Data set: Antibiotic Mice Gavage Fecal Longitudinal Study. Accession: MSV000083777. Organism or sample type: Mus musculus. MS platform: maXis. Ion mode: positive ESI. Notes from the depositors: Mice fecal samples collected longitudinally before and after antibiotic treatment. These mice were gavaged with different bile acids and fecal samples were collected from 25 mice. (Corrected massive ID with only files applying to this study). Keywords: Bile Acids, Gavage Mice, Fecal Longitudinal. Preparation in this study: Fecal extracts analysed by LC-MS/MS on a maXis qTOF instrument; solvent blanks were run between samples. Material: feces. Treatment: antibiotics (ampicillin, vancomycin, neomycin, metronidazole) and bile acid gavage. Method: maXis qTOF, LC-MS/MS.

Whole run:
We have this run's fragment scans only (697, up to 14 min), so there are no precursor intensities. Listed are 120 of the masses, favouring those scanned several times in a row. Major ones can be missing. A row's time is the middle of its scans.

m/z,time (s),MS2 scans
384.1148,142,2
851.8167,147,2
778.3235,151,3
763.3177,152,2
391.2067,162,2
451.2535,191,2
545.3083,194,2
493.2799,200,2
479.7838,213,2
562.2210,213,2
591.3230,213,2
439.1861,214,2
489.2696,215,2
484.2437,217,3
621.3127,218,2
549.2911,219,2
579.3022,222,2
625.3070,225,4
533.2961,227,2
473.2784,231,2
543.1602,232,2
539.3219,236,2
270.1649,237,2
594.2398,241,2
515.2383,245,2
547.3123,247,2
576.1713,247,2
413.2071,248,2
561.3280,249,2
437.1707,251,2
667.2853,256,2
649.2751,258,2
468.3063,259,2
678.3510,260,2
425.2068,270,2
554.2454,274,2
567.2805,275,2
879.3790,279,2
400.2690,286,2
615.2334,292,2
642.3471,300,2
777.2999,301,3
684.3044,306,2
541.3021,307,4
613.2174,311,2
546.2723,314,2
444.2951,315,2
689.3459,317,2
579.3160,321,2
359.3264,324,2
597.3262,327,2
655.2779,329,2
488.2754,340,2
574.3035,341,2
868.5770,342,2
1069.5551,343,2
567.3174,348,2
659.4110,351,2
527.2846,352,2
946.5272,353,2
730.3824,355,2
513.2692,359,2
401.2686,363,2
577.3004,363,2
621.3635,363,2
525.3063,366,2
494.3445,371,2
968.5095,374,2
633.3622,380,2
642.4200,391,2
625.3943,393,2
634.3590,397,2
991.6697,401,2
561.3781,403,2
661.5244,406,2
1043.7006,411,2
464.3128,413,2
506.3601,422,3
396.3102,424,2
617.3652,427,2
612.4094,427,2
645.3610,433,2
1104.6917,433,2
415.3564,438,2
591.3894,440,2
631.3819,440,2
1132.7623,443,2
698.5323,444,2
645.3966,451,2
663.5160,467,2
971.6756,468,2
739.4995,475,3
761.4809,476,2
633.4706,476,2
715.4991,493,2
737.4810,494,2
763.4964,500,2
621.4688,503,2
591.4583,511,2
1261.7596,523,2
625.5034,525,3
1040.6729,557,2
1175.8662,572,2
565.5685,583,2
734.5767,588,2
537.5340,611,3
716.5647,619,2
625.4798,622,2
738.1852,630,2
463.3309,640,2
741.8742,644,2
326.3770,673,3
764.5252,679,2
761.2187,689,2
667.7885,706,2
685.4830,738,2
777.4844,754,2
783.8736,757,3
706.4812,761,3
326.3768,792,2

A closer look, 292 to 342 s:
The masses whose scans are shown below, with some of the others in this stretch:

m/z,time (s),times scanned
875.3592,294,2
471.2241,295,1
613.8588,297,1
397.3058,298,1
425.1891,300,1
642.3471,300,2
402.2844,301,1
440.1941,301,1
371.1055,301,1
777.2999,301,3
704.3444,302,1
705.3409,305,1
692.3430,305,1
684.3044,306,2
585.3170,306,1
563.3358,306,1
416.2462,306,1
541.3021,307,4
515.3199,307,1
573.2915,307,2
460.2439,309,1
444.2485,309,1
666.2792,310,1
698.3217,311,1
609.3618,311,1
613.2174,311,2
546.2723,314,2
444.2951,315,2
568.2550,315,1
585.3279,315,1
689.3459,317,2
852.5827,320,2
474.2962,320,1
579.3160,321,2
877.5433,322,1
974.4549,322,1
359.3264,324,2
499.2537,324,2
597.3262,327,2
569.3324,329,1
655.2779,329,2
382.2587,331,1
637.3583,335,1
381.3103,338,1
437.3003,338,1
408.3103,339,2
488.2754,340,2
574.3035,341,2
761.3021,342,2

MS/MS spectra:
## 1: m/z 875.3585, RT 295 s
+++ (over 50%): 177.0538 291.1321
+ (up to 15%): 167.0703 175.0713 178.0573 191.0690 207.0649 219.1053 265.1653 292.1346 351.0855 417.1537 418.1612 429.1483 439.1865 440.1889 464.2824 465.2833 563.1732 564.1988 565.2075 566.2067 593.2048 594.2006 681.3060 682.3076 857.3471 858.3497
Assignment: Ion formula probably C46H55N2O15+.
Fragment ions: 857.3471 = C46H53N2O14+; 682.3076 = C33H48NO14+; 681.3060 = C41H45O9+; 593.2048 = C35H31NO8+•; 566.2067 = C23H36NO15+; 565.2075 = C31H33O10+; 439.1865 = C24H27N2O6+; 417.1537 = C22H25O8+; 177.0538 = C10H9O3+; 167.0703 = C9H11O3+

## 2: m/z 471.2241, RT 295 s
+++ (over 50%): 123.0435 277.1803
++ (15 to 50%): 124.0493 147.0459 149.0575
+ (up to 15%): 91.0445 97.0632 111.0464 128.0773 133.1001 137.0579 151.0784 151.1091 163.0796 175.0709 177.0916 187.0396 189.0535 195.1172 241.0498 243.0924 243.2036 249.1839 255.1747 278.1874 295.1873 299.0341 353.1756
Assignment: Ion formula probably C23H35O10+. A better scan would help confirm this.
Fragment ions: 353.1756 = C22H25O4+; 277.1803 = C17H25O3+; 255.1747 = C18H23O+; 241.0498 = C14H9O4+; 195.1172 = C15H15+; 187.0396 = C11H7O3+; 177.0916 = C11H13O2+; 123.0435 = C7H7O2+

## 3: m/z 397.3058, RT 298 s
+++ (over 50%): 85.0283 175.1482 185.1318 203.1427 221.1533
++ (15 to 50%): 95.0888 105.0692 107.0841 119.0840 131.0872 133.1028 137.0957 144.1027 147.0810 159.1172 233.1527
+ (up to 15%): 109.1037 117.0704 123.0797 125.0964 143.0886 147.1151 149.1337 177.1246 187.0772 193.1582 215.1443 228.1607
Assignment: Ion formula probably C22H41N2O4+. The call may need more than this one scan.
Fragment ions: 221.1533 = C14H21O2+; 203.1427 = C14H19O+; 193.1582 = C13H21O+; 185.1318 = C14H17+; 175.1482 = C13H19+; 159.1172 = C12H15+; 147.0810 = C10H11O+; 144.1027 = C7H14NO2+; 137.0957 = C9H13O+; 125.0964 = C8H13O+; 123.0797 = C8H11O+; 117.0704 = C9H9+; 105.0692 = C8H9+; 85.0283 = C4H5O2+

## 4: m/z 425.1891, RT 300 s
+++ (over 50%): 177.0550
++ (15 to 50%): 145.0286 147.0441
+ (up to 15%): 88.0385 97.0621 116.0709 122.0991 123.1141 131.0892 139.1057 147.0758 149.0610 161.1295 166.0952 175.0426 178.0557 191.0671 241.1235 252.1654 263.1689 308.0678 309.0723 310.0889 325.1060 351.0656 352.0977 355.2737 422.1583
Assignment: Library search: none. Formula: undetermined. By mass alone: 116.0709 C5H10NO2+.

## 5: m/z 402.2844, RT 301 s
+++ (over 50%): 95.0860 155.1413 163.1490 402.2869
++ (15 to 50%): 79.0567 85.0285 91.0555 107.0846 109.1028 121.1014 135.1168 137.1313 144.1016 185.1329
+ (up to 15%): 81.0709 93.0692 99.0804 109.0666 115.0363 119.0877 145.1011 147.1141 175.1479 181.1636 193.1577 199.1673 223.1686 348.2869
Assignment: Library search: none. Formula: undetermined. By mass alone: 145.1011 C11H13+, 144.1016 C7H14NO2+, 135.1168 C10H15+, 121.1014 C9H13+, 99.0804 C6H11O+, 95.0860 C7H11+, 85.0285 C4H5O2+.

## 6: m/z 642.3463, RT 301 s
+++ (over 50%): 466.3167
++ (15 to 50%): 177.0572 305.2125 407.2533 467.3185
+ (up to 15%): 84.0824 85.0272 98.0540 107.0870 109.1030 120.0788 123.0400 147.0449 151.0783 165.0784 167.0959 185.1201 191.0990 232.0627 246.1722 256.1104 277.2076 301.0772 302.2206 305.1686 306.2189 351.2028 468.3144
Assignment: Ion C32H52NO12+, likely [M+H]+ of C32H51NO12; structure open. A better scan would help confirm this.
Ranked candidates for C32H51NO12 [M+H]+: C[N+](C)(C)CC(CC(=O)[O-])OC(=O)CCCCCCCCCCCCc1cc(O)cc(OC2OC(C(=O)O)C(O)C(O)C2O)c1 (in silico): 12%; other: 88%
Fragment ions: 466.3167 = C26H44NO6+; 351.2028 = C16H31O8+; 301.0772 = C9H17O11+; 177.0572 = C13H7N+•; 147.0449 = C9H7O2+

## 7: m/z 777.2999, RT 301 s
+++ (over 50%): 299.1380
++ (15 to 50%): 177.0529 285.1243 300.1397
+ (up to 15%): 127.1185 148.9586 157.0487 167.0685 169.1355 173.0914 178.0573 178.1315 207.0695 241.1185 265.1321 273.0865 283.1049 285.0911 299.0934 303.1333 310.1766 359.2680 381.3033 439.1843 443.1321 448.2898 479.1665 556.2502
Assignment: Ion formula probably C39H45N4O13+. A better scan would help confirm this.
Fragment ions: 359.2680 = C22H35N2O2+; 303.1333 = C16H19N2O4+; 299.1380 = C17H19N2O3+; 285.1243 = C16H17N2O3+; 177.0529 = C8H7N3O2+•

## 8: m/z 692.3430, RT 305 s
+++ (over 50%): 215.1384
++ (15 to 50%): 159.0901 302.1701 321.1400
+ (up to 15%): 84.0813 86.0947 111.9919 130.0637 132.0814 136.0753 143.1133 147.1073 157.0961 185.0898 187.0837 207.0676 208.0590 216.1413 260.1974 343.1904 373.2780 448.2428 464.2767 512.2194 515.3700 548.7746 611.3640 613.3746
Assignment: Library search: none. Formula: undetermined. By mass alone: 136.0753 C8H10NO+, 84.0813 C5H10N+.

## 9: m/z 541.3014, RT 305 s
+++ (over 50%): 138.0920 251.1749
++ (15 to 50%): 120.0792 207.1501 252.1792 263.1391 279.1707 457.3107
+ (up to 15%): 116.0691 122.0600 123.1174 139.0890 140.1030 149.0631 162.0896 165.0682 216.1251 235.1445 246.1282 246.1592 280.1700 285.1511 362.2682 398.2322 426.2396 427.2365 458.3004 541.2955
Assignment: Ion formula probably C29H41N4O6+. A better scan would help confirm this.
Fragment ions: 458.3004 = C26H40N3O4+; 427.2365 = C28H31N2O2+; 426.2396 = C24H32N3O4+; 398.2322 = C24H32NO4+; 362.2682 = C22H36NO3+; 280.1700 = C19H22NO+; 279.1707 = C15H23N2O3+; 263.1391 = C14H19N2O3+; 251.1749 = C14H23N2O2+; 246.1592 = C14H20N3O+; 246.1282 = C18H16N+; 235.1445 = C13H19N2O2+; 207.1501 = C12H19N2O+; 138.0920 = C8H12NO+; 123.1174 = C9H15+; 122.0600 = C7H8NO+

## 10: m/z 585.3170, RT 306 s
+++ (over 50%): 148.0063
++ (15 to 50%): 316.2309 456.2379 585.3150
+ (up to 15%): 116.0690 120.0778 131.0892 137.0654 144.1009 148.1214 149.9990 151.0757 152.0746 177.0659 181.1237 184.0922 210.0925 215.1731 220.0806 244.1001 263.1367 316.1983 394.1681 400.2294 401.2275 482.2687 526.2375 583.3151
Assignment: Ion formula probably C27H50N2NaO8S+. Another ion of the same compound would help confirm this.
Fragment ions: 585.3150 = C27H50N2NaO8S+ precursor; 456.2379 = C21H39NNaO6S+; 401.2275 = C19H33N2O7+; 316.2309 = C17H34NO2S+; 263.1367 = C12H20N2NaO3+; 244.1001 = C11H18NO3S+; 210.0925 = C9H17NNaOS+; 177.0659 = C9H9N2O2+; 152.0746 = C5H14NO2S+; 151.0757 = C9H11O2+; 149.9990 = C5H5NNaOS+; 148.0063 = C4H6NO3S+; 131.0892 = C7H15S+; 120.0778 = C6H11NNa+

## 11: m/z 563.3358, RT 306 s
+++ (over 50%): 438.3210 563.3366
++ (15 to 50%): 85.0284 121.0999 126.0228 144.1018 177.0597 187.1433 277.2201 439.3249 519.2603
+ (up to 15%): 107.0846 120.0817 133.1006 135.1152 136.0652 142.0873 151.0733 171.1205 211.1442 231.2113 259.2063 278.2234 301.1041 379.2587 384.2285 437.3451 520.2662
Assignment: Ion formula probably C27H51N2O8S+. A better scan would help confirm this.
Ranked candidates for C27H50N2O8S [M+H]+: C[N+](C)(C)CC(CC(=O)[O-])OC(=O)CCCCCCCC=CCCCCCCCC(=O)NCCS(=O)(=O)O (in silico): 11%; other: 89%
Fragment ions: 563.3366 = C27H51N2O8S+ precursor; 438.3210 = C25H44NO5+; 379.2587 = C21H35N2O4+; 277.2201 = C15H33O2S+; 259.2063 = C18H27O+; 231.2113 = C17H27+; 211.1442 = C11H19N2O2+; 187.1433 = C9H19N2O2+; 177.0597 = C10H11NS+•; 171.1205 = C10H19S+; 144.1018 = C7H14NO2+; 133.1006 = C10H13+; 126.0228 = C2H8NO3S+; 120.0817 = C8H10N+; 107.0846 = C8H11+; 85.0284 = C4H5O2+

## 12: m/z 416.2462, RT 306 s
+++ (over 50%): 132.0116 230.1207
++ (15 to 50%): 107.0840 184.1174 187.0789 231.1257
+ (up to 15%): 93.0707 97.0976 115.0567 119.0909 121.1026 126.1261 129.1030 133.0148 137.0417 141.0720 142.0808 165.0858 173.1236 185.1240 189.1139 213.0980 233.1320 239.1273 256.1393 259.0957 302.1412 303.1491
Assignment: Ion formula probably C21H38NO5S+. A better scan would help confirm this.
Fragment ions: 302.1412 = C14H24NO4S+; 239.1273 = C13H19O4+; 230.1207 = C11H20NO2S+; 187.0789 = C9H15O2S+; 137.0417 = C8H9S+; 115.0567 = C6H11S+; 93.0707 = C7H9+

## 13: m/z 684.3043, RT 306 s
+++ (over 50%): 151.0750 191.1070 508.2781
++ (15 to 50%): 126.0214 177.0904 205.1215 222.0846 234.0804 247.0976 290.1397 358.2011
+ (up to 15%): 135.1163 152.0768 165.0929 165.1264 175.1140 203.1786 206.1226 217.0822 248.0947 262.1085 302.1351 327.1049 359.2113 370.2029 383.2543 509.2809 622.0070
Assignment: Ion formula probably C33H50NO12S+.
Ranked candidates for C33H49NO12S [M+H]+: CC(=CCCC1(C)CCc2cc(OC3OC(C(=O)O)C(O)C(O)C3O)c(C)c(C)c2O1)CCC=C(C)CCC(=O)NCCS(=O)(=O)O (in silico): 14%; other: 86%
Fragment ions: 358.2011 = C21H28NO4+; 327.1049 = C19H19O3S+; 302.1351 = C14H22O7+•; 290.1397 = C16H20NO4+; 248.0947 = C10H18NO4S+; 234.0804 = C9H16NO4S+; 205.1215 = C13H17O2+; 203.1786 = C15H23+; 191.1070 = C12H15O2+; 177.0904 = C11H13O2+; 151.0750 = C9H11O2+; 135.1163 = C10H15+; 126.0214 = C2H8NO3S+

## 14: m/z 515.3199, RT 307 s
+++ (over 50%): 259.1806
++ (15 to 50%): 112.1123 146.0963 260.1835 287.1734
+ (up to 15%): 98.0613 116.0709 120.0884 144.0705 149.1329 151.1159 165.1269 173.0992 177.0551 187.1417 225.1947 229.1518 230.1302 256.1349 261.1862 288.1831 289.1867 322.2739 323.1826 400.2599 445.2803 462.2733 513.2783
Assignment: Ion C28H43N4O5+, likely [M+H]+ of C28H42N4O5; structure open.
Fragment ions: 259.1806 = C16H23N2O+; 146.0963 = C10H12N+; 116.0709 = C5H10NO2+; 112.1123 = C7H14N+

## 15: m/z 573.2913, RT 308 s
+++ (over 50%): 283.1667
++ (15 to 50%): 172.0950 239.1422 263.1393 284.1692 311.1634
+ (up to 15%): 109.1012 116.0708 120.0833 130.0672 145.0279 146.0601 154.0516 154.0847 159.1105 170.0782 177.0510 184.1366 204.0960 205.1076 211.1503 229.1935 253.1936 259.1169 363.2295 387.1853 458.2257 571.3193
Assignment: Ion formula probably C29H41N4O8+.

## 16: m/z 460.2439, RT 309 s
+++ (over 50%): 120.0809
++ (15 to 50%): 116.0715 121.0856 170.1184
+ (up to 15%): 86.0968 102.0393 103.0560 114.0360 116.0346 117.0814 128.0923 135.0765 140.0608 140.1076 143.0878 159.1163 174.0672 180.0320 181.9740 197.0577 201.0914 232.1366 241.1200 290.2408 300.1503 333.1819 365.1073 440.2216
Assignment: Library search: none. Formula: undetermined. By mass alone: 159.1163 C12H15+, 140.1076 C8H14NO+, 120.0809 C8H10N+, 116.0346 C4H6NO3+, 86.0968 C5H12N+.

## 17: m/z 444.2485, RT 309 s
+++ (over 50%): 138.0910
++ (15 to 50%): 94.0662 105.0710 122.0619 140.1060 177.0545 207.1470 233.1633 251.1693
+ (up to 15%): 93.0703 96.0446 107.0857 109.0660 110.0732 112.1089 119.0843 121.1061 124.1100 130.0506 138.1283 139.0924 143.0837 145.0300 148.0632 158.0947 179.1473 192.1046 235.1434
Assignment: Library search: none. Formula: undetermined. By mass alone: 138.1283 C9H16N+, 138.0910 C8H12NO+, 107.0857 C8H11+, 96.0446 C5H6NO+, 93.0703 C7H9+.

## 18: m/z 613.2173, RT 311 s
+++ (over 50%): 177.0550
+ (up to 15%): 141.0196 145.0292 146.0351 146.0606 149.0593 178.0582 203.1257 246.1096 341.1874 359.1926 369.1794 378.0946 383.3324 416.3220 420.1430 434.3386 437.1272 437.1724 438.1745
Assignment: Ion formula probably C34H33N2O9+.
Fragment ions: 437.1724 = C24H25N2O6+; 420.1430 = C24H22NO6+; 177.0550 = C10H9O3+; 145.0292 = C9H5O2+

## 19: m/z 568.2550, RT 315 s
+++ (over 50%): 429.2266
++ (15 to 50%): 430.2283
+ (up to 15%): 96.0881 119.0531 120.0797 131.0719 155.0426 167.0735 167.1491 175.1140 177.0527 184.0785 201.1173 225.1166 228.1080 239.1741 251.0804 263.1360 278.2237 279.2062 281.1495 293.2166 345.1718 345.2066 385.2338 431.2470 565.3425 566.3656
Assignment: Ion C26H43NNaO9S+, likely [M+Na]+ of C26H43NO9S; structure open. Another ion of the same compound would help confirm this.
Fragment ions: 431.2470 = C22H39O6S+; 385.2338 = C22H34NaO4+; 228.1080 = C7H18NO7+; 184.0785 = C9H14NOS+; 177.0527 = C8H10NaO3+; 167.0735 = C6H15O3S+; 119.0531 = C5H11OS+

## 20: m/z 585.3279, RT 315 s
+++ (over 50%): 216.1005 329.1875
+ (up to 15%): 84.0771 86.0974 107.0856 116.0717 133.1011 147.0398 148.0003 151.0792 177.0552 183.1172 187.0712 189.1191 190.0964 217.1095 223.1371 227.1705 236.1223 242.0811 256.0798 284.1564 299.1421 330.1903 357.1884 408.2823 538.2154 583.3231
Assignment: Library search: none. Formula: undetermined. By mass alone: 133.1011 C10H13+, 107.0856 C8H11+.

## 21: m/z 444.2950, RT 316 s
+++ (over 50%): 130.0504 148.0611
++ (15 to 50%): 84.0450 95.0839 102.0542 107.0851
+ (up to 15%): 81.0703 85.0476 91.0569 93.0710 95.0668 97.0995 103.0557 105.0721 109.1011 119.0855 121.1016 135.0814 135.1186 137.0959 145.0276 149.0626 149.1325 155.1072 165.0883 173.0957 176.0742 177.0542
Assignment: Tentatively 2-(17-carboxyheptadecanoylamino)pentanedioic acid, O=C(O)CCCCCCCCCCCCCCCCC(=O)NC(CCC(=O)O)C(=O)O or a related isomer (C23H41NO7, [M+H]+). Class: Carboxylic acids and derivatives.
Ranked candidates for C23H41NO7 [M+H]+: 2-(17-carboxyheptadecanoylamino)pentanedioic acid, O=C(O)CCCCCCCCCCCCCCCCC(=O)NC(CCC(=O)O)C(=O)O: 17%; O=C(O)CCC(NC(=O)CCCCCCCC1OC1CCCCCCCCO)C(=O)O (in silico): 5%; CCCCCCC(O)CC1OC1CCCCCCCC(=O)NC(CCC(=O)O)C(=O)O (in silico): 4%; other: 74%
Fragment ions: 177.0542 = C10H9O3+; 173.0957 = C12H13O+; 155.1072 = C9H15O2+; 149.1325 = C11H17+; 148.0611 = C5H10NO4+; 145.0276 = C9H5O2+; 137.0959 = C9H13O+; 135.0814 = C9H11O+; 130.0504 = C5H8NO3+; 121.1016 = C9H13+; 119.0855 = C9H11+; 109.1011 = C8H13+; 107.0851 = C8H11+; 102.0542 = C4H8NO2+; 84.0450 = C4H6NO+; 81.0703 = C6H9+

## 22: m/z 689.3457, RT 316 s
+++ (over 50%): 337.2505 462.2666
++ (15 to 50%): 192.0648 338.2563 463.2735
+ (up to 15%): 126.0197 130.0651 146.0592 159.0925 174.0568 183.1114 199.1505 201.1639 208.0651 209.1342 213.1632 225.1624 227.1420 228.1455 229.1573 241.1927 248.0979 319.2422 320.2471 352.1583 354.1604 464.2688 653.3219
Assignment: Ion formula probably C36H53N2O9S+.
Ranked candidates for C36H52N2O9S [M+H]+: CC(CCC(=O)NCCS(=O)(=O)O)C1CCC2C3C(O)CC4CC(OC(=O)CC5C(=O)Nc6ccccc65)CCC4(C)C3CC(O)C12C (in silico): 16%; other: 84%
Fragment ions: 463.2735 = C23H43O7S+; 462.2666 = C26H40NO4S+; 213.1632 = C16H21+; 192.0648 = C10H10NO3+; 146.0592 = C9H8NO+

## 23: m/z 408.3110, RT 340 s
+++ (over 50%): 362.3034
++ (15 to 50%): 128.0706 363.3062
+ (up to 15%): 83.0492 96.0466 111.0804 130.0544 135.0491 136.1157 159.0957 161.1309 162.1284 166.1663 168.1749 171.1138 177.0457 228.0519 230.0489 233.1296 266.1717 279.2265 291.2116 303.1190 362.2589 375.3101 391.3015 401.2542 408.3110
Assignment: Ion formula C24H42NO4+; adduct and structure open.

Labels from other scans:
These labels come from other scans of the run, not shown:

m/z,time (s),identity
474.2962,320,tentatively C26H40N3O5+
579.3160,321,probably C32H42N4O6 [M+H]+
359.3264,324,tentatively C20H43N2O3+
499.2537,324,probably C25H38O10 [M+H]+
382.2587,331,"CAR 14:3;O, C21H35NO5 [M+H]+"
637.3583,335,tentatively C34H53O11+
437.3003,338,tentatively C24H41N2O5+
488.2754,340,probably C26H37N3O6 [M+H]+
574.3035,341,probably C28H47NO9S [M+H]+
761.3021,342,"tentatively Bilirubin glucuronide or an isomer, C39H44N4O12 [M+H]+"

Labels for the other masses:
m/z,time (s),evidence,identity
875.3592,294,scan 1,tentatively C46H55N2O15+
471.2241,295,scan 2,tentatively C23H35O10+
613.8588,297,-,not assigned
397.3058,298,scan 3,tentatively C22H41N2O4+
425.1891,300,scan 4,not assigned
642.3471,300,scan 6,probably C32H51NO12 [M+H]+
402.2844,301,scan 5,not assigned
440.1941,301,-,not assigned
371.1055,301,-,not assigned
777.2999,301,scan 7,tentatively C39H45N4O13+
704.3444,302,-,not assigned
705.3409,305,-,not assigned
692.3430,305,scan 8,not assigned
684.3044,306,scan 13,tentatively C33H50NO12S+
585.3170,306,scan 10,tentatively C27H50N2NaO8S+
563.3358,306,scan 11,tentatively C27H51N2O8S+
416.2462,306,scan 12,tentatively C21H38NO5S+
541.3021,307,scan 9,tentatively C29H41N4O6+
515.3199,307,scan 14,probably C28H42N4O5 [M+H]+
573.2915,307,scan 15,tentatively C29H41N4O8+
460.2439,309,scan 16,not assigned
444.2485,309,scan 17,not assigned
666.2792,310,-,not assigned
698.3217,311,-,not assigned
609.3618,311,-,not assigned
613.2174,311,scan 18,tentatively C34H33N2O9+
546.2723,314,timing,probably [M+H]+ of the molecule that gives 568.2550 (C26H43NO9S)
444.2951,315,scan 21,"tentatively 2-(17-carboxyheptadecanoylamino)pentanedioic acid or an isomer, C23H41NO7 [M+H]+"
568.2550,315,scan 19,probably C26H43NO9S [M+Na]+
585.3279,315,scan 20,not assigned
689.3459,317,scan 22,tentatively C36H53N2O9S+
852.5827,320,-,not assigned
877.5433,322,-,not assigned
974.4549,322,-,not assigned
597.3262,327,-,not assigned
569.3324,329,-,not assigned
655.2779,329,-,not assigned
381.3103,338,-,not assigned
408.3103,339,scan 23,probably C24H42NO4+

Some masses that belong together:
- At 315 s, 2 masses probably come from one molecule, C26H43NO9S: 568.2550 [M+Na]+ and 546.2723 [M+H]+.